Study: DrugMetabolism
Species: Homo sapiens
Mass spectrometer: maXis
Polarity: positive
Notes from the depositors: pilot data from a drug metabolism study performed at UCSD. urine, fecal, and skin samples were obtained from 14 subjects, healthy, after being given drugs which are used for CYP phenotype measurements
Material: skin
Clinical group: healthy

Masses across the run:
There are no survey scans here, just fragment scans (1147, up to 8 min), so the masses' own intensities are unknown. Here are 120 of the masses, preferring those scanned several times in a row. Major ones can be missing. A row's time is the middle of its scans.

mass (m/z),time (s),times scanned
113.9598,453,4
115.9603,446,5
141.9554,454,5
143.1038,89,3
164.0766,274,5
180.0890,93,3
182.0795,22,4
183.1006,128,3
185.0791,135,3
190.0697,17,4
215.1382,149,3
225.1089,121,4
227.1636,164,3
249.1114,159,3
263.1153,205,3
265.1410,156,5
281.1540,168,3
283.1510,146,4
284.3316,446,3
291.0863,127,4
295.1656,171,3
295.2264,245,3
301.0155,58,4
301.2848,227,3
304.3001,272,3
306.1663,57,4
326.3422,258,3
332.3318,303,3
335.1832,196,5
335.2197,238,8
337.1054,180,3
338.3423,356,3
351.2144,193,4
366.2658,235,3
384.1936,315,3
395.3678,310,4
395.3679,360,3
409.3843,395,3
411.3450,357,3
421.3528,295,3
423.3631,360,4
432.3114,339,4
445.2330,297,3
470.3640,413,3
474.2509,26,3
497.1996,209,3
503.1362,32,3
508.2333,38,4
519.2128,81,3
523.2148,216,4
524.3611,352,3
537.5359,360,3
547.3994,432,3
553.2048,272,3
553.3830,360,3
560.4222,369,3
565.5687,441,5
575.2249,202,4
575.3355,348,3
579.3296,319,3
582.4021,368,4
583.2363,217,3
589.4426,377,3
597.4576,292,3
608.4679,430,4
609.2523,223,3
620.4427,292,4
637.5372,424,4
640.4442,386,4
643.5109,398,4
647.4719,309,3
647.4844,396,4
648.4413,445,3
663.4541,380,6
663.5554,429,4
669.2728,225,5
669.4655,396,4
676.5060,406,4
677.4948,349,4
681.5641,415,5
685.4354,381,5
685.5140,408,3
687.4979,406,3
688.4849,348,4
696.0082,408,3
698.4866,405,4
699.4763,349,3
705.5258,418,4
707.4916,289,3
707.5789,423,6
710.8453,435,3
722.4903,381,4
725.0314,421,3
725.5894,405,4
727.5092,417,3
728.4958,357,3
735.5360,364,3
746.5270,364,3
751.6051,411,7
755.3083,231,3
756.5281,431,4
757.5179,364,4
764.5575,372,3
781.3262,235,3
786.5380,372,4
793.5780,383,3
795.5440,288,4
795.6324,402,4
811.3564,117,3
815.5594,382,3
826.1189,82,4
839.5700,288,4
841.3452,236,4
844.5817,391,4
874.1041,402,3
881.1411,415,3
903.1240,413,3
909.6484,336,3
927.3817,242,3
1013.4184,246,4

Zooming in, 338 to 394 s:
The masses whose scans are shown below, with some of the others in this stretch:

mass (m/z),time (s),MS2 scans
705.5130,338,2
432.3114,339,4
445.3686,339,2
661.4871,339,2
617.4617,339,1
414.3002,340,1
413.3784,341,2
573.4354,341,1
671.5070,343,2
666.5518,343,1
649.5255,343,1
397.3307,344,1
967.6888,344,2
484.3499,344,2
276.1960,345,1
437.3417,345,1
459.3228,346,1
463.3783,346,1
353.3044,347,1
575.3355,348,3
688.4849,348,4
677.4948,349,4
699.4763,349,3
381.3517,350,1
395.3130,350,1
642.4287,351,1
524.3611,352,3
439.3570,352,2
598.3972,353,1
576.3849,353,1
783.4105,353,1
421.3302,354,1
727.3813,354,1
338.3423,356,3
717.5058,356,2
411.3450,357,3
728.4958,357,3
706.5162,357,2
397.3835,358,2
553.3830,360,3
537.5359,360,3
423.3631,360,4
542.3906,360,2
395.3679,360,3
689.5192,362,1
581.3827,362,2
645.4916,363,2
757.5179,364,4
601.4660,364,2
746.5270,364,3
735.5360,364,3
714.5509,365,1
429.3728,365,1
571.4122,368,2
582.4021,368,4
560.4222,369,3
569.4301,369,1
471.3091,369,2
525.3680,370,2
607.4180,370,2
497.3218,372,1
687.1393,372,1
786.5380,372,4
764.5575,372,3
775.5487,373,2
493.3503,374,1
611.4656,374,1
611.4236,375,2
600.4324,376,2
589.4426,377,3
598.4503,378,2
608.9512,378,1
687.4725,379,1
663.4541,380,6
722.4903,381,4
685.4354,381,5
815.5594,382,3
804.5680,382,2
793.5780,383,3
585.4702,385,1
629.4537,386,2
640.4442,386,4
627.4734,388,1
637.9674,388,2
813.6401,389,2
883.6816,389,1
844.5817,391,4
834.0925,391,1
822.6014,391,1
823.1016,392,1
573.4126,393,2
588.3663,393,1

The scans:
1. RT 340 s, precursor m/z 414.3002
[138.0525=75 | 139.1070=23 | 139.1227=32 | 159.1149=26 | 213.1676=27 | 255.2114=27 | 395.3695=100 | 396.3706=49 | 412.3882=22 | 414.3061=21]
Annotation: Small ions: 139.1227 C8H15N2+. No confident formula. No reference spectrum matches.

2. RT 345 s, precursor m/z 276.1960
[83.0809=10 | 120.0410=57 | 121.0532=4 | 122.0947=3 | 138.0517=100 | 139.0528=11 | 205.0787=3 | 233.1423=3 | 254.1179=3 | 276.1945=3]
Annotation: Composition C17H26NO2+; not identified further. Some main peaks are unassigned, so the spectrum may be mixed.

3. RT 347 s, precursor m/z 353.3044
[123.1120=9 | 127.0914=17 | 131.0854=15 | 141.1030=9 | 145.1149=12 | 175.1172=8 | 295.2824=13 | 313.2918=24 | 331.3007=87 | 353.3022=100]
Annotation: Small ions: 141.1030 C7H13N2O+, 131.0854 C10H11+. No confident formula. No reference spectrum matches.

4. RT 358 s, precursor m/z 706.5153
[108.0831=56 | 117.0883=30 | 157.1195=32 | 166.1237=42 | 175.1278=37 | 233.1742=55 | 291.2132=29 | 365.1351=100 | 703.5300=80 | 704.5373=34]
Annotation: Small ions: 166.1237 C10H16NO+. No confident formula. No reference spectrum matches.

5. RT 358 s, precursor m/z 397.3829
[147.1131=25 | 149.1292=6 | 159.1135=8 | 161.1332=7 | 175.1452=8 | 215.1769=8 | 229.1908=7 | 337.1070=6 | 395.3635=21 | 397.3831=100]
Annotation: Tentative composition C29H49+.

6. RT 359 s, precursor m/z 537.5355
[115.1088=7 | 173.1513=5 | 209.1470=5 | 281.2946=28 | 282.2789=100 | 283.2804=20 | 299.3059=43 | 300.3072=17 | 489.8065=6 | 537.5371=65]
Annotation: Tentatively N-[2-(hexadecanoylamino)ethyl]hexadecanamide, CCCCCCCCCCCCCCCC(=O)NCCNC(=O)CCCCCCCCCCCCCCC or a related isomer (C34H68N2O2, [M+H]+). Confidence 0.62. Likely class: Fatty Acyls. This scan alone may not settle the call.
Assigned peaks: m/z 537.5371 precursor | m/z 299.3059 C18H39N2O+ | m/z 282.2789 C18H36NO+ | m/z 281.2946 C18H37N2+ | m/z 173.1513 C10H21O2+

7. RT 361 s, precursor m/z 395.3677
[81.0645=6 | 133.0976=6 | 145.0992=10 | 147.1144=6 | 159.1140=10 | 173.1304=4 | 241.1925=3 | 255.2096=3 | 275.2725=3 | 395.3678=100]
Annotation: Tentative composition C29H47+. This scan alone may not settle the call. Confidence 0.80.
Assigned peaks: m/z 395.3678 precursor | m/z 275.2725 C20H35+ | m/z 255.2096 C19H27+ | m/z 241.1925 C18H25+ | m/z 173.1304 C13H17+ | m/z 147.1144 C11H15+ | m/z 145.0992 C11H13+

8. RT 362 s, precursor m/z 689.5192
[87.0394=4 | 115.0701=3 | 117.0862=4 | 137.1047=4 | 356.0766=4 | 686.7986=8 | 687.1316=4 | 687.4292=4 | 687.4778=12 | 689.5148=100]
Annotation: Tentative composition C36H74NaO10+. Another ion of the same compound would help confirm this.

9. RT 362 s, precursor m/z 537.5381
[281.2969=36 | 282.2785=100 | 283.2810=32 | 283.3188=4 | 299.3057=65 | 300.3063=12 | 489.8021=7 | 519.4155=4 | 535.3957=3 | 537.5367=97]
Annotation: Tentatively N-[2-(hexadecanoylamino)ethyl]hexadecanamide, CCCCCCCCCCCCCCCC(=O)NCCNC(=O)CCCCCCCCCCCCCCC or a related isomer (C34H68N2O2, [M+H]+). Confidence 0.62. Likely class: Fatty Acyls.
Assigned peaks: m/z 537.5367 precursor | m/z 299.3057 C18H39N2O+ | m/z 282.2785 C18H36NO+

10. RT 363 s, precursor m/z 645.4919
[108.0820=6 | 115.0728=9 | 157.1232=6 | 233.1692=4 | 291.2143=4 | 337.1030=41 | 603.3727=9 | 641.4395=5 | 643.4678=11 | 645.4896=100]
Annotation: Tentative composition C34H70NaO9+. Another ion of the same compound would help confirm this.

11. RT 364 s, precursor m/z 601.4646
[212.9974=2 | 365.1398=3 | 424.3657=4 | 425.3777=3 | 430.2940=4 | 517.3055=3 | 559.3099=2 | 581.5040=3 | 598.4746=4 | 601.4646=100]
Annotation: Tentative composition C32H66NaO8+. Another ion of the same compound would help confirm this.

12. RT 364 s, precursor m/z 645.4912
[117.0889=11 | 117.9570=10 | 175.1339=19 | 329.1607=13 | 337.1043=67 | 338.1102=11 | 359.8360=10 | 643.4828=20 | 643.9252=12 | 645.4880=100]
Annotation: Composition C34H70NaO9+; not identified further. Another ion of the same compound would help confirm this.

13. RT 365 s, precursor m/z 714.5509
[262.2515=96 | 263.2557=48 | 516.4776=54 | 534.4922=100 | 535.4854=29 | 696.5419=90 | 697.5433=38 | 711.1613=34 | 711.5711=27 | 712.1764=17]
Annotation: Composition C40H76NO9+; not identified further. Confidence 1.00.
Assigned peaks: m/z 696.5419 C40H74NO8+ (loss of H2O) | m/z 535.4854 C38H63O+ | m/z 516.4776 C34H62NO2+ | m/z 262.2515 C18H32N+

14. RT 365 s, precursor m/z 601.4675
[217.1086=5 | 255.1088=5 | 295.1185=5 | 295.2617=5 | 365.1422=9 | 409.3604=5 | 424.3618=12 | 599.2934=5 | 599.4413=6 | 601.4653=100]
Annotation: Tentative composition C32H66NaO8+. Another ion of the same compound would help confirm this.

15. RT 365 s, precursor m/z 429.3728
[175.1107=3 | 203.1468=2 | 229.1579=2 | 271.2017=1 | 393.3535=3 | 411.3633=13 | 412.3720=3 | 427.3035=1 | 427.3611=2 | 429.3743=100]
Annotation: Tentative composition C29H49O2+. Confidence 0.80.
Assigned peaks: m/z 429.3743 precursor | m/z 411.3633 C29H47O+ (loss of H2O) | m/z 393.3535 C29H45+ (loss of 2 H2O) | m/z 271.2017 C19H27O+ | m/z 229.1579 C16H21O+ | m/z 175.1107 C12H15O+

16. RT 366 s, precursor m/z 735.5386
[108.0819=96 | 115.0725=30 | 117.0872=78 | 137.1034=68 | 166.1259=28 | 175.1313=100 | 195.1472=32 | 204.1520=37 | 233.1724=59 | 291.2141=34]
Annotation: Small ions: 108.0819 C7H10N+. No confident formula. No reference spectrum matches.

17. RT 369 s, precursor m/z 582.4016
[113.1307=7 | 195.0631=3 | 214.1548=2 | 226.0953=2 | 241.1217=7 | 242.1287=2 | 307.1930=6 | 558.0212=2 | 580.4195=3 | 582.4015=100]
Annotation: Small ions: 113.1307 C8H17+. No confident formula. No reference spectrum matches.

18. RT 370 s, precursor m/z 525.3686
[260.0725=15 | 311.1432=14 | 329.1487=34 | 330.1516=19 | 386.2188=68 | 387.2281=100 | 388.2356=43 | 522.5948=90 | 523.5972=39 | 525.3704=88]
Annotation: Tentative composition C32H49N2O4+. Confidence 0.54.
Assigned peaks: m/z 525.3704 precursor | m/z 387.2281 C22H31N2O4+ | m/z 329.1487 C18H21N2O4+

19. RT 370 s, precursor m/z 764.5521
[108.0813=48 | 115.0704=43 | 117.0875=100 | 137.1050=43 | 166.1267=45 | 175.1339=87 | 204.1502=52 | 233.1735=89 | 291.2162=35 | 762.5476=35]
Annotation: Small ions: 108.0813 C7H10N+. No confident formula. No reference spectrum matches.

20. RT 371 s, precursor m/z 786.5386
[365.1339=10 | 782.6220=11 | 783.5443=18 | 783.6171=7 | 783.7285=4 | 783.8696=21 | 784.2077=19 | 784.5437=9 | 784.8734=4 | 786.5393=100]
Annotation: Tentative composition C46H77NO7P+. Another ion of the same compound would help confirm this.

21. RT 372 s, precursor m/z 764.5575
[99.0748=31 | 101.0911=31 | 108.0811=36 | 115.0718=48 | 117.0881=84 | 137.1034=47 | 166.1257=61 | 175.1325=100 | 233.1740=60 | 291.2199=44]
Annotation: Tentative composition C42H79NNaO9+. Another ion of the same compound would help confirm this.

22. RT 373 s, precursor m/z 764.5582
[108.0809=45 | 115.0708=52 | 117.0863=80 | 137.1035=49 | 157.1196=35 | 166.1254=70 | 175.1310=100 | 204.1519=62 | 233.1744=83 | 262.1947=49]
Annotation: Tentative composition C42H79NNaO9+. Another ion of the same compound would help confirm this.

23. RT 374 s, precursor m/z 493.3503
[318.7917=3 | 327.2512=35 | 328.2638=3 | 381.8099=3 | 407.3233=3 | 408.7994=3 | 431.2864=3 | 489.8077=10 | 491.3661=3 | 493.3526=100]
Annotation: Tentative composition C27H50NaO6+.

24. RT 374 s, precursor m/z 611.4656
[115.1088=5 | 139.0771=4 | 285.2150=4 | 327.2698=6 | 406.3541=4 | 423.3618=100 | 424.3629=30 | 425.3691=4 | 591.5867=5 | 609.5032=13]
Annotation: Likely formula C39H62O5 ([M+H]+, ion C39H63O5+). This scan alone may not settle the call. Confidence 0.80.
Assigned peaks: m/z 423.3618 C30H47O+ | m/z 327.2698 C23H35O+

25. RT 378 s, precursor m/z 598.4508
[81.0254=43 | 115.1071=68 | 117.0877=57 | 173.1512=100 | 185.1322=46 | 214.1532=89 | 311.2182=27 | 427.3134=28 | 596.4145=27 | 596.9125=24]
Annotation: Tentative composition C30H64NO10+. This scan alone may not settle the call.

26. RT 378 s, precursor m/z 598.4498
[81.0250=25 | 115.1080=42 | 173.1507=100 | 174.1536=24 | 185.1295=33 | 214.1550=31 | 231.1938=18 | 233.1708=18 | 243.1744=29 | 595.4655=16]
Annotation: Tentative composition C30H64NO10+. This scan alone may not settle the call. Some main peaks are unassigned, so the spectrum may be mixed.

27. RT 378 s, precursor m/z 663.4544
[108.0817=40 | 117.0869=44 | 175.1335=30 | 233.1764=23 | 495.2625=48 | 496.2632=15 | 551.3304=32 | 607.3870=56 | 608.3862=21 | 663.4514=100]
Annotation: Likely formula C42H63O4P ([M+H]+, ion C42H64O4P+).

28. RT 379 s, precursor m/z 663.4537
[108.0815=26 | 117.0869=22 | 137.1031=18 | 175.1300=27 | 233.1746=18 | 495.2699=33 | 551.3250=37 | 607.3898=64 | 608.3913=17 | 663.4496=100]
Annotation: Likely formula C42H63O4P ([M+H]+, ion C42H64O4P+).

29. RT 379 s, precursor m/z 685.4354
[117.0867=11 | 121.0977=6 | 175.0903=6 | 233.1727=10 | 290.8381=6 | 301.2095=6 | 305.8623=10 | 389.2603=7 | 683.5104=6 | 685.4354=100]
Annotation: Comes out with scan 27, and the two masses fit one molecule, C42H63O4P, as [M+H]+ there and [M+Na]+ here. So this ion is probably C42H63NaO4P+.

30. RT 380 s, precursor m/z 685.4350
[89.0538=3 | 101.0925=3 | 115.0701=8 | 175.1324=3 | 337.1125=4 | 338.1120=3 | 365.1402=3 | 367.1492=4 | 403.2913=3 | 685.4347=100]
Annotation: Appears at about the same time as scan 27, and the two masses fit one molecule, C42H63O4P, as [M+H]+ there and [M+Na]+ here. The ion is then C42H63NaO4P+.

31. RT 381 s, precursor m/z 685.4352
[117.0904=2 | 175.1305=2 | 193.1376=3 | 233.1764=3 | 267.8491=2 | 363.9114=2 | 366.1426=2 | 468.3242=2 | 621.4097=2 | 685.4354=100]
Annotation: Comes out with scan 27, and together they fit one molecule, C42H63O4P, as [M+H]+ there and [M+Na]+ here. The ion is then C42H63NaO4P+.

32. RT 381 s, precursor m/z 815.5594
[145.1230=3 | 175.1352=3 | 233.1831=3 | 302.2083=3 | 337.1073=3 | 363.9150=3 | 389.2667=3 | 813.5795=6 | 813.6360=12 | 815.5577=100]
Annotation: Tentative composition C46H81NaO8P+. Another ion of the same compound would help confirm this.

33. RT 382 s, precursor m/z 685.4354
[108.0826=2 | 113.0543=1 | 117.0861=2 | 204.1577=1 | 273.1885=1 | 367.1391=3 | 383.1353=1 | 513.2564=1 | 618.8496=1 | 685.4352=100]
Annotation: Elutes with scan 27, and together they fit one molecule, C42H63O4P, as [M+H]+ there and [M+Na]+ here. That would make the ion C42H63NaO4P+.

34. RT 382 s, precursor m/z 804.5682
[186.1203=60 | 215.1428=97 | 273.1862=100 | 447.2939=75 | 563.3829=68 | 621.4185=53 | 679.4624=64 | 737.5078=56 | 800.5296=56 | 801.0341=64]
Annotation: Tentative composition C45H79N3O7P+. Another ion of the same compound would help confirm this. Confidence 0.55.
Assigned peaks: m/z 679.4624 C39H68O7P+ | m/z 621.4185 C36H62O6P+ | m/z 447.2939 C22H44N2O5P+ | m/z 273.1862 C18H25O2+ | m/z 215.1428 C15H19O+

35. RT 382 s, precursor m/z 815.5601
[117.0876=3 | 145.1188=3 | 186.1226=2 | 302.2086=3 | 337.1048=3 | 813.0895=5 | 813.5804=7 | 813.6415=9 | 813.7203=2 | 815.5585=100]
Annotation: Tentative composition C46H81NaO8P+. Another ion of the same compound would help confirm this.

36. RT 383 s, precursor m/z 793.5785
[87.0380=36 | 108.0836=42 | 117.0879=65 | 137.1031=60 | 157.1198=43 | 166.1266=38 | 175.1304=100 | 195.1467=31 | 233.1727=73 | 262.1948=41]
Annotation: Tentative composition C46H82O8P+. Another ion of the same compound would help confirm this.

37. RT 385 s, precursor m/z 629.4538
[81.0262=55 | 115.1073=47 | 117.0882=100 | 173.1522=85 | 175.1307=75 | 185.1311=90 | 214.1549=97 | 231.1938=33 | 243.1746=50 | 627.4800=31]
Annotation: No confident formula. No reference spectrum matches.

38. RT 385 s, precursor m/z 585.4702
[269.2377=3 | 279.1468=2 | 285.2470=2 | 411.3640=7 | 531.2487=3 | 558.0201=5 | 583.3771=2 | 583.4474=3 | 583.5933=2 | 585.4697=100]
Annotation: Composition C32H66NaO7+; not identified further. Another ion of the same compound would help confirm this.

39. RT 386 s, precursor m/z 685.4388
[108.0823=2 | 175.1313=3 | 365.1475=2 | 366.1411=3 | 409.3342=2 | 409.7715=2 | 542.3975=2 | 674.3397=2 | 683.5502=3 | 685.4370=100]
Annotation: Appears at about the same time as scan 27, and the two masses fit one molecule, C42H63O4P, as [M+H]+ there and [M+Na]+ here. The ion is then C42H63NaO4P+.

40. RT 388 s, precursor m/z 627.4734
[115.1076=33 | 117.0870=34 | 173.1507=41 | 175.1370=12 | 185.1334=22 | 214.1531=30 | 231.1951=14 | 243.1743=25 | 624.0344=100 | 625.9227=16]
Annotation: No confident formula. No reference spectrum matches.

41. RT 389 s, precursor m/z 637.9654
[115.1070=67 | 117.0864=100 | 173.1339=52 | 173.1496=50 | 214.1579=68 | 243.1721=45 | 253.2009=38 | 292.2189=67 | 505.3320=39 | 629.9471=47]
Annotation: No confident formula. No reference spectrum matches.

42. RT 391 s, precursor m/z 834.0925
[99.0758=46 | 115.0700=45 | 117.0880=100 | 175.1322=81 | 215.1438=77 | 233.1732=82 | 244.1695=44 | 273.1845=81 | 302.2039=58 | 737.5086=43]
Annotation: No confident formula. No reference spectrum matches.

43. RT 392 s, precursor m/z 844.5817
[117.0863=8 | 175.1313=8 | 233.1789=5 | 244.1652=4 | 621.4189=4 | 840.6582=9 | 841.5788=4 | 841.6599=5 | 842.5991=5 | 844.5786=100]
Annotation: No confident formula. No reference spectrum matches.

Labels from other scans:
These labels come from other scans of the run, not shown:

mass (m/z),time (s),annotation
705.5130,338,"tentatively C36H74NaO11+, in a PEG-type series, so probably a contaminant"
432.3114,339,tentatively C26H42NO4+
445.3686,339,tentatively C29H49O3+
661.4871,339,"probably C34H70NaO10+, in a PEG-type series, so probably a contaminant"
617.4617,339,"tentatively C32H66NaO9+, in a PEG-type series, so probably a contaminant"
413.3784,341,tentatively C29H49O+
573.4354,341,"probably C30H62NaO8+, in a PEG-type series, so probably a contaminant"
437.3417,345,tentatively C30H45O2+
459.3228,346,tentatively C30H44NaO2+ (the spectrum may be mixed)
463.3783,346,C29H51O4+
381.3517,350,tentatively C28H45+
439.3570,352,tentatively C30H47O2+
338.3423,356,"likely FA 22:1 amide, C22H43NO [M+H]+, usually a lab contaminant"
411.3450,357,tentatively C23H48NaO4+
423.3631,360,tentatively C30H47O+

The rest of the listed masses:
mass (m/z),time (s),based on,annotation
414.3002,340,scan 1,unlabelled
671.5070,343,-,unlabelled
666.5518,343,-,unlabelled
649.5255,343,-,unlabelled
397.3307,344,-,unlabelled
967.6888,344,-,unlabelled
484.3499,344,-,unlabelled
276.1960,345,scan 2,probably C17H26NO2+ (the spectrum may be mixed)
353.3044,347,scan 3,unlabelled
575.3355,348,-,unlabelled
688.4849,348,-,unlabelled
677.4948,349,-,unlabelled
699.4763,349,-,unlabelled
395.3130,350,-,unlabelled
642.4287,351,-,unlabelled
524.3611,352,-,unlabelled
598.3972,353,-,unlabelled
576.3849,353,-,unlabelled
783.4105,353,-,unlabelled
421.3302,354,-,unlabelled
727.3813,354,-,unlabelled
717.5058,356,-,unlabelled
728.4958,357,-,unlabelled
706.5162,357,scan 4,unlabelled
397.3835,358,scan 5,tentatively C29H49+
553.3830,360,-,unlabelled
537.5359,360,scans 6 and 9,"tentatively N-[2-(hexadecanoylamino)ethyl]hexadecanamide or an isomer, C34H68N2O2 [M+H]+, usually a lab contaminant"
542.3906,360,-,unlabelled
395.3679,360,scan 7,tentatively C29H47+
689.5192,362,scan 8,tentatively C36H74NaO10+
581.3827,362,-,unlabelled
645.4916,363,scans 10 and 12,tentatively C34H70NaO9+
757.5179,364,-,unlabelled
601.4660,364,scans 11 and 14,tentatively C32H66NaO8+
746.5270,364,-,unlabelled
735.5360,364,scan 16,unlabelled
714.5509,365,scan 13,C40H76NO9+
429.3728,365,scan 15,tentatively C29H49O2+
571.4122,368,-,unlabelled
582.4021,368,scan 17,unlabelled
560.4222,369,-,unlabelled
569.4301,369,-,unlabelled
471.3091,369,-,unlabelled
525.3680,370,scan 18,tentatively C32H49N2O4+
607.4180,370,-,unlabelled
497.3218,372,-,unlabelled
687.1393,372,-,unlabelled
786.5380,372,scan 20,tentatively C46H77NO7P+
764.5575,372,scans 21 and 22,tentatively C42H79NNaO9+
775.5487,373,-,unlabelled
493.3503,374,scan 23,tentatively C27H50NaO6+
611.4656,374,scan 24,probably C39H62O5 [M+H]+
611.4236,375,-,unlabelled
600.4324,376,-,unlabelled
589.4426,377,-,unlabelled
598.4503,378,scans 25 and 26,tentatively C30H64NO10+
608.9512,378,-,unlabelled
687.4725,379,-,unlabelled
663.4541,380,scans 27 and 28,probably C42H63O4P [M+H]+
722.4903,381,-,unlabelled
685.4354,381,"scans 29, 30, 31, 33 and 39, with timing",probably [M+Na]+ of the molecule that gives 663.4541 (C42H63O4P)
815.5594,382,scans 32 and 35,tentatively C46H81NaO8P+
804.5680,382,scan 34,tentatively C45H79N3O7P+
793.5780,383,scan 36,tentatively C46H82O8P+
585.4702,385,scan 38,probably C32H66NaO7+
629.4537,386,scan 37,unlabelled
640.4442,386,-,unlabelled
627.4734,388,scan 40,unlabelled
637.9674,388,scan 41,unlabelled
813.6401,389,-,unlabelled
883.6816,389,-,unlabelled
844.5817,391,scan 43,unlabelled
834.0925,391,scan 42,unlabelled
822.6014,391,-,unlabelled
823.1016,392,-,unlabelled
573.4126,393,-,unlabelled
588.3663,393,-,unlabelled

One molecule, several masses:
- At 380 s, 2 masses probably come from one molecule, C42H63O4P: 663.4541 [M+H]+ and 685.4354 [M+Na]+.